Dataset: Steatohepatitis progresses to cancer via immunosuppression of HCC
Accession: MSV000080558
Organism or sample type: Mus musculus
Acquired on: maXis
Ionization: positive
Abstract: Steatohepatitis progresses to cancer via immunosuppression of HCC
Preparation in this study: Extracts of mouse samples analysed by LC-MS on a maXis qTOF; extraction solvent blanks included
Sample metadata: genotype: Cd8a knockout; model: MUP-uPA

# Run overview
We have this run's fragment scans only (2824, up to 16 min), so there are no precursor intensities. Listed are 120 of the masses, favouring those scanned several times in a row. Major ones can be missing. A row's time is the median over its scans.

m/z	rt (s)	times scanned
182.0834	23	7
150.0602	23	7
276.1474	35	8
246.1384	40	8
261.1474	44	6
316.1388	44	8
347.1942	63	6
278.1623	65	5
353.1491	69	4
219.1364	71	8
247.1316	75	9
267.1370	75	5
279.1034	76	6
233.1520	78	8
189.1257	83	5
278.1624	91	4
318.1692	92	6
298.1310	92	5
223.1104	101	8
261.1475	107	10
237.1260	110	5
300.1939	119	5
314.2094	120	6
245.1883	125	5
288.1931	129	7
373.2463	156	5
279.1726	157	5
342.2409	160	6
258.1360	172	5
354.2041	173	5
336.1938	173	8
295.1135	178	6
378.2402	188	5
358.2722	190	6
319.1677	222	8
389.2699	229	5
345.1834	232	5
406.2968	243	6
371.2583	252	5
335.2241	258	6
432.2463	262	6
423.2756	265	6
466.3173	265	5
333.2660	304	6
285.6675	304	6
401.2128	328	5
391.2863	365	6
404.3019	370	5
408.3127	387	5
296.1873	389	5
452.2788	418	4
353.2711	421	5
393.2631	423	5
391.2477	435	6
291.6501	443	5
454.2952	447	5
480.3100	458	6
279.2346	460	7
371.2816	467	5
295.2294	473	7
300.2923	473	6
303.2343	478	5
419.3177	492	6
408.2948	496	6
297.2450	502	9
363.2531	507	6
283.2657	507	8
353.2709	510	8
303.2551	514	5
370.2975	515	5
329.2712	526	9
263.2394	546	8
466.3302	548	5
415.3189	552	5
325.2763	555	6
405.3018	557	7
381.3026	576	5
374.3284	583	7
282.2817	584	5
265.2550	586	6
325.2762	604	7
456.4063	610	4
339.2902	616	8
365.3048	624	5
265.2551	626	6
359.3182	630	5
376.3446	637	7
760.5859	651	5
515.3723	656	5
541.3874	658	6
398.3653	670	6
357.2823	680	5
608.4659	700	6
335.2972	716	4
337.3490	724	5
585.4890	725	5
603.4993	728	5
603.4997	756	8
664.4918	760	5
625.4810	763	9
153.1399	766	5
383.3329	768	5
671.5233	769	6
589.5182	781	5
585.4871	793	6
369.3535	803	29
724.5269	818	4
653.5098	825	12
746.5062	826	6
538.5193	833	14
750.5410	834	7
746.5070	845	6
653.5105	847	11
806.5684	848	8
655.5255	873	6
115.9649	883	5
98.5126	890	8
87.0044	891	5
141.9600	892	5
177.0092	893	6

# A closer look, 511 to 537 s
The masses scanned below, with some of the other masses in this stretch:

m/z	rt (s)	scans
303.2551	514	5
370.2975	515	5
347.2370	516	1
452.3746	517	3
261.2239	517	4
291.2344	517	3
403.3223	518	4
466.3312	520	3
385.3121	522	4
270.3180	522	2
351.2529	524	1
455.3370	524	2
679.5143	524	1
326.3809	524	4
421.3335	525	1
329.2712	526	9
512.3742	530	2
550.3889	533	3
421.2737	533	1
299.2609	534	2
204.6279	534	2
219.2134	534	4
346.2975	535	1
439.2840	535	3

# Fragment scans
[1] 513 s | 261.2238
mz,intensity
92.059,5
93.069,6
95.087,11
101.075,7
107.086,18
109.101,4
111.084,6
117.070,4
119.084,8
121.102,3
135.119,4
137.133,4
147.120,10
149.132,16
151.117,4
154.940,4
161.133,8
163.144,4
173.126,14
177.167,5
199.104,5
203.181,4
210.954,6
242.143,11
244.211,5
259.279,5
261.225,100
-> Best ion formula, uncertain: C18H29O+. May be an in-source fragment.

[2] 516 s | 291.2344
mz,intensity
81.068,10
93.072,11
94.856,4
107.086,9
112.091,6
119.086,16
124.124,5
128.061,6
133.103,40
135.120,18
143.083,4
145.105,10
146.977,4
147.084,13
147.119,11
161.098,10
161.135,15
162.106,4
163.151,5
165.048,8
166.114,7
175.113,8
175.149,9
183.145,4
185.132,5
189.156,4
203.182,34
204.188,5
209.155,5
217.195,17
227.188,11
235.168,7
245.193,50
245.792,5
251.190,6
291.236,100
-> Best ion formula, uncertain: C19H31O2+. Confidence 0.85.
Annotated peaks:
291.236 C19H31O2+ precursor
245.193 C17H25O+
217.195 C16H25+
209.155 C13H21O2+
203.182 C15H23+
175.149 C13H19+
175.113 C12H15O+
163.151 C12H19+
161.135 C12H17+
161.098 C11H13O+
147.119 C11H15+
133.103 C10H13+
119.086 C9H11+
107.086 C8H11+
93.072 C7H9+

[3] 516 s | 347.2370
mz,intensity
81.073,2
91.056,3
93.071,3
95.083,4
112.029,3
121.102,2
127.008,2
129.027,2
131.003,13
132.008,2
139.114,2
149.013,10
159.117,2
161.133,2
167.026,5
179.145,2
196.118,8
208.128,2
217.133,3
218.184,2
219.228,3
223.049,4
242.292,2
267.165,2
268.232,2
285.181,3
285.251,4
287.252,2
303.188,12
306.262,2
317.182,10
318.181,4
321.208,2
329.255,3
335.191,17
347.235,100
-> By mass alone: 121.102 C9H13+, 93.071 C7H9+.

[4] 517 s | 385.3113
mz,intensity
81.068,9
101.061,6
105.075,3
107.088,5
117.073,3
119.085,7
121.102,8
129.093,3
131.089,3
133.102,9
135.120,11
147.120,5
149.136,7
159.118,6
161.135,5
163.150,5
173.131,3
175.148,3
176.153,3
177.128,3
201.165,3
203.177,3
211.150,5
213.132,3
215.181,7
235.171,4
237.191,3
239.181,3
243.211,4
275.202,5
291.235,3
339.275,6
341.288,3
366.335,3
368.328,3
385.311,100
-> The ion is C26H41O2+. Confidence 0.94.
Ranked candidates:
CCOC(=O)CCC(C)C1CCC2C3CCC4CC(O)CCC4(C)C3CC(O)C12C as [M+H-2H2O]+ 0.16
CCOC(=O)CCC(C)C1CCC2C3CC=C4CC(O)CCC4(C)C3CCC12C as [M+H-H2O]+ 0.06
CCOC(=O)CCC(C)C1CCC2C3CC(O)C4CC(O)CCC4(C)C3CCC12C as [M+H-2H2O]+ 0.05
not listed 0.73
Annotated peaks:
385.311 C26H41O2+ precursor
341.288 C24H37O+
291.235 C19H31O2+
275.202 C18H27O2+
243.211 C18H27+
239.181 C18H23+
235.171 C15H23O2+
215.181 C16H23+
211.150 C16H19+
201.165 C15H21+
177.128 C12H17O+
163.150 C12H19+
161.135 C12H17+
159.118 C12H15+
133.102 C10H13+
129.093 C7H13O2+
121.102 C9H13+
107.088 C8H11+
101.061 C5H9O2+

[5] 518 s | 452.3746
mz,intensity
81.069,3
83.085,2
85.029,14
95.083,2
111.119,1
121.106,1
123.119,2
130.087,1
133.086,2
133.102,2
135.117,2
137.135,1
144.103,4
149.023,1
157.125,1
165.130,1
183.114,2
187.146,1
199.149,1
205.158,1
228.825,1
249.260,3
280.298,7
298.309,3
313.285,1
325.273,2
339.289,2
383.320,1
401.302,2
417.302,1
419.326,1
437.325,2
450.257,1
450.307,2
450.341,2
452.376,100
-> By mass alone: 165.130 C11H17O+, 157.125 C9H17O2+, 137.135 C10H17+, 133.102 C10H13+, 111.119 C8H15+, 83.085 C6H11+.

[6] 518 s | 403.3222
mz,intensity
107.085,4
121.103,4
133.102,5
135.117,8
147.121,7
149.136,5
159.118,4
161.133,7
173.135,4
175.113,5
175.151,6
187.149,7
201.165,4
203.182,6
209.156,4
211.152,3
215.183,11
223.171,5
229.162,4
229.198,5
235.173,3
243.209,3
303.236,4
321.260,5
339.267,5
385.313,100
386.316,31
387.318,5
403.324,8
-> [M+H-H2O]+ of C26H44O4; a weak lead is CCOC(=O)CCC(C)C1CCC2C3CC(O)C4CC(O)CCC4(C)C3CCC12C or something close to it. Confidence 0.52.
Ranked candidates:
CCOC(=O)CCC(C)C1CCC2C3CC(O)C4CC(O)CCC4(C)C3CCC12C as [M+H-H2O]+ 0.24
CCOC(=O)CCC(C)C1CCC2C3CC=C4CC(O)CCC4(C)C3CCC12C as [M+H]+ 0.16
CCOC(=O)CCC(C)C1CCC2C3C(O)CC4CC(O)CCC4(C)C3CCC12C as [M+H-H2O]+ 0.12
CCOC(=O)CCC(C)C1CCC2C3CCC4CC(O)CCC4(C)C3CC(O)C12C as [M+H-H2O]+ 0.06
not listed 0.42
Annotated peaks:
403.324 C26H43O3+ precursor
385.313 C26H41O2+
321.260 C24H33+
229.198 C17H25+
223.171 C14H23O2+
209.156 C13H21O2+
203.182 C15H23+
201.165 C15H21+
187.149 C14H19+
175.113 C12H15O+
161.133 C12H17+
135.117 C10H15+
133.102 C10H13+
121.103 C9H13+
107.085 C8H11+

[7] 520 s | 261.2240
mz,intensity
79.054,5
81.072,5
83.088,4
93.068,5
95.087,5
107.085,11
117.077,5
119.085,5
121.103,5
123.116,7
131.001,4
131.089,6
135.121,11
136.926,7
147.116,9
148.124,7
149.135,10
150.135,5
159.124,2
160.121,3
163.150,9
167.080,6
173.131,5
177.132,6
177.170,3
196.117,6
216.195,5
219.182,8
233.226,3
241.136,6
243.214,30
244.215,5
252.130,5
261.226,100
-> Losses from the precursor: H2O to 243.214. By mass alone: 163.150 C12H19+, 149.135 C11H17+, 121.103 C9H13+, 95.087 C7H11+, 83.088 C6H11+.

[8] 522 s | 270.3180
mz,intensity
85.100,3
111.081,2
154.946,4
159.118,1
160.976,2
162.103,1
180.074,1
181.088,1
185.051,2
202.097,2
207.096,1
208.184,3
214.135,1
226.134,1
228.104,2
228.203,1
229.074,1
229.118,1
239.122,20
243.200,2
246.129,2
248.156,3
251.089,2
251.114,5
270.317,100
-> Best ion formula, uncertain: C18H40N+. This scan alone may not settle the call.

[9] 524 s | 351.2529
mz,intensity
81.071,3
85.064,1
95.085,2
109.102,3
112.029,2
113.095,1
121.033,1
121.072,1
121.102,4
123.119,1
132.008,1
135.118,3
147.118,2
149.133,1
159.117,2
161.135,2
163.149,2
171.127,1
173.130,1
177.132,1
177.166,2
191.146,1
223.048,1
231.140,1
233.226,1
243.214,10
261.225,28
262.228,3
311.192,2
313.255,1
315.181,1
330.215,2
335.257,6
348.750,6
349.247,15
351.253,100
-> Best ion formula, uncertain: C19H36NaO4+. Another ion of the same compound would help confirm this. Confidence 0.62.
Annotated peaks:
351.253 C19H36NaO4+ precursor
261.225 C18H29O+
243.214 C18H27+
177.166 C13H21+
163.149 C12H19+
161.135 C12H17+
149.133 C11H17+
147.118 C11H15+
135.118 C10H15+
123.119 C9H15+
121.102 C9H13+
109.102 C8H13+
85.064 C5H9O+
81.071 C6H9+

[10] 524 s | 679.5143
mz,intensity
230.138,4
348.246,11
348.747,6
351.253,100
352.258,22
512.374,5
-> Probably MG 16:1, C19H36O4, as [2M+Na]+. Another ion of the same compound would help confirm this. Confidence 0.73.

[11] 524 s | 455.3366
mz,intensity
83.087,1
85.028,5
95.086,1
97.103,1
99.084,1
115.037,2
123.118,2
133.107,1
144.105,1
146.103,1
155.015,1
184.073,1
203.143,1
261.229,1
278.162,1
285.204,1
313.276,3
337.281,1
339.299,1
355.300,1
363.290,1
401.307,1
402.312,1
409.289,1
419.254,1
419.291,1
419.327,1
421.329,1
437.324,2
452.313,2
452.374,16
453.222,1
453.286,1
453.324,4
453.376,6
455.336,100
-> Best ion formula, uncertain: C24H48NaO6+. The call may need more than this one scan.

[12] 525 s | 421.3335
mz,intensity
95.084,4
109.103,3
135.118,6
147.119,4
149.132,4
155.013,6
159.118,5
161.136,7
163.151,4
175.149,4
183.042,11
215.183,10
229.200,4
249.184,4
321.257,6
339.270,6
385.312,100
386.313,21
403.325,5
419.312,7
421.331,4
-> [M+H]+ of C26H44O4; a weak lead is CCOC(=O)CCC(C)C1CCC2C3CCC4CC(O)CCC4(C)C3CC(O)C12C or something close to it. Confidence 0.66.
Ranked candidates for C26H44O4 [M+H]+:
CCOC(=O)CCC(C)C1CCC2C3CCC4CC(O)CCC4(C)C3CC(O)C12C 0.19
CCOC(=O)CCC(C)C1CCC2C3CC(O)C4CC(O)CCC4(C)C3CCC12C 0.06
CCOC(=O)CCC(C)C1CCC2C3C(O)CC4CC(O)CCC4(C)C3CCC12C 0.05
not listed 0.70
Annotated peaks:
421.331 C26H45O4+ precursor
403.325 C26H43O3+
385.312 C26H41O2+
339.270 C24H35O+
215.183 C16H23+
175.149 C13H19+
159.118 C12H15+
149.132 C11H17+
147.119 C11H15+
135.118 C10H15+

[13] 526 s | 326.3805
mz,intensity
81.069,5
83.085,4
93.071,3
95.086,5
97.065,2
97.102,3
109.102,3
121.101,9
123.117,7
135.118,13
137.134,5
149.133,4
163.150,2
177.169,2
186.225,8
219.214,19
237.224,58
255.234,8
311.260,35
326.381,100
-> Best ion formula, uncertain: C22H48N+. Some main peaks are unassigned, so the spectrum may be mixed.

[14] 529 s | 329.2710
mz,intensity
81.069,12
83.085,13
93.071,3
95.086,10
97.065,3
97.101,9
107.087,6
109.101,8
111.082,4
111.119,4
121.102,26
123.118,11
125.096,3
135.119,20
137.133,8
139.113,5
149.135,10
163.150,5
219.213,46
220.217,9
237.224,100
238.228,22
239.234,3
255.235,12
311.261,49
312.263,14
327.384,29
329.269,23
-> Comes out with scan 10, and together they fit one molecule, C19H36O4, as [2M+Na]+ there and [M+H]+ here. Probably MG 16:1, C19H36O4, as [M+H]+. Confidence 0.78.
Annotated peaks:
329.269 C19H37O4+ precursor
311.261 C19H35O3+
255.235 C16H31O2+
237.224 C16H29O+
219.213 C16H27+
163.150 C12H19+
149.135 C11H17+
139.113 C9H15O+
137.133 C10H17+
135.119 C10H15+
123.118 C9H15+
121.102 C9H13+
111.119 C8H15+
111.082 C7H11O+
109.101 C8H13+
107.087 C8H11+
97.101 C7H13+
95.086 C7H11+
83.085 C6H11+
81.069 C6H9+

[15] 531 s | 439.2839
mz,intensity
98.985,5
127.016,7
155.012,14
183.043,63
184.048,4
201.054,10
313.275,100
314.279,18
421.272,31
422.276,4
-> [M+H]+ of C21H43O7P; a weak lead is CCCCCCCCCCCCCCCC(=O)OCC(O)COP(=O)(O)OCC or something close to it. Confidence 0.65. Likely class: Glycerophospholipids.
Annotated peaks:
421.272 C21H42O6P+
313.275 C19H37O3+
201.054 C5H14O6P+
183.043 C5H12O5P+
155.012 C3H8O5P+
127.016 C2H8O4P+
98.985 H4O4P+

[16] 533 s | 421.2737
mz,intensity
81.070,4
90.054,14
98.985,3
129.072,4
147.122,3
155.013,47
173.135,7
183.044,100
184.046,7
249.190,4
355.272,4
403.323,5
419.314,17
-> Elutes with scan 15, and together they fit one molecule, C21H43O7P, as [M+H]+ there and [M+H-H2O]+ here. The ion is then C21H42O6P+.

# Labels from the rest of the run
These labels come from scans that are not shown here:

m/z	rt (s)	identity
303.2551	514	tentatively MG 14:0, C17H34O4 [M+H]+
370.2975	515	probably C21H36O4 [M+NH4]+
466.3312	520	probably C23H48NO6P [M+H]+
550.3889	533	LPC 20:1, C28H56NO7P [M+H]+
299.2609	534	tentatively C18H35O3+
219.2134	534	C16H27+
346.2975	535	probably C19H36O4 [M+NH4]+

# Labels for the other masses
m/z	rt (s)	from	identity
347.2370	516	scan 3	not assigned
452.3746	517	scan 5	not assigned
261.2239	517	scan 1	tentatively C18H29O+
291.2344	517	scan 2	tentatively C19H31O2+
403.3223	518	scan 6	tentatively CCOC(=O)CCC(C)C1CCC2C3CC(O)C4CC(O)CCC4(C)C3CCC12C or an isomer, C26H44O4 [M+H-H2O]+
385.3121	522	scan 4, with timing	probably [M+H-2H2O]+ of the molecule that gives 421.3335 (C26H44O4)
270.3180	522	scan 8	tentatively C18H40N+
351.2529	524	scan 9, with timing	probably [M+Na]+ of the molecule that gives 329.2712 (likely MG 16:1)
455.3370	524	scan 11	tentatively C24H48NaO6+
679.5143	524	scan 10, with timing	probably [2M+Na]+ of the molecule that gives 329.2712 (likely MG 16:1)
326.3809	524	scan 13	tentatively C22H48N+ (the spectrum may be mixed)
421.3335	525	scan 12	tentatively CCOC(=O)CCC(C)C1CCC2C3CCC4CC(O)CCC4(C)C3CC(O)C12C or an isomer, C26H44O4 [M+H]+
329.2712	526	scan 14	likely MG 16:1, C19H36O4 [M+H]+
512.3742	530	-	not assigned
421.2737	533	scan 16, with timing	probably [M+H-H2O]+ of the molecule that gives 439.2840 (tentatively CCCCCCCCCCCCCCCC(=O)OCC(O)COP(=O)(O)OCC or an isomer)
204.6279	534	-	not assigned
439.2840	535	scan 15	tentatively CCCCCCCCCCCCCCCC(=O)OCC(O)COP(=O)(O)OCC or an isomer, C21H43O7P [M+H]+

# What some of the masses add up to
- At 525 s, 2 masses probably come from one molecule, tentatively CCOC(=O)CCC(C)C1CCC2C3CCC4CC(O)CCC4(C)C3CC(O)C12C or an isomer (C26H44O4): 421.3335 [M+H]+ and 385.3121 [M+H-2H2O]+.
- At 526 s, 3 masses probably come from one molecule, likely MG 16:1 (C19H36O4): 329.2712 [M+H]+, 351.2529 [M+Na]+ and 679.5143 [2M+Na]+.
- At 535 s, 2 masses probably come from one molecule, tentatively CCCCCCCCCCCCCCCC(=O)OCC(O)COP(=O)(O)OCC or an isomer (C21H43O7P): 439.2840 [M+H]+ and 421.2737 [M+H-H2O]+.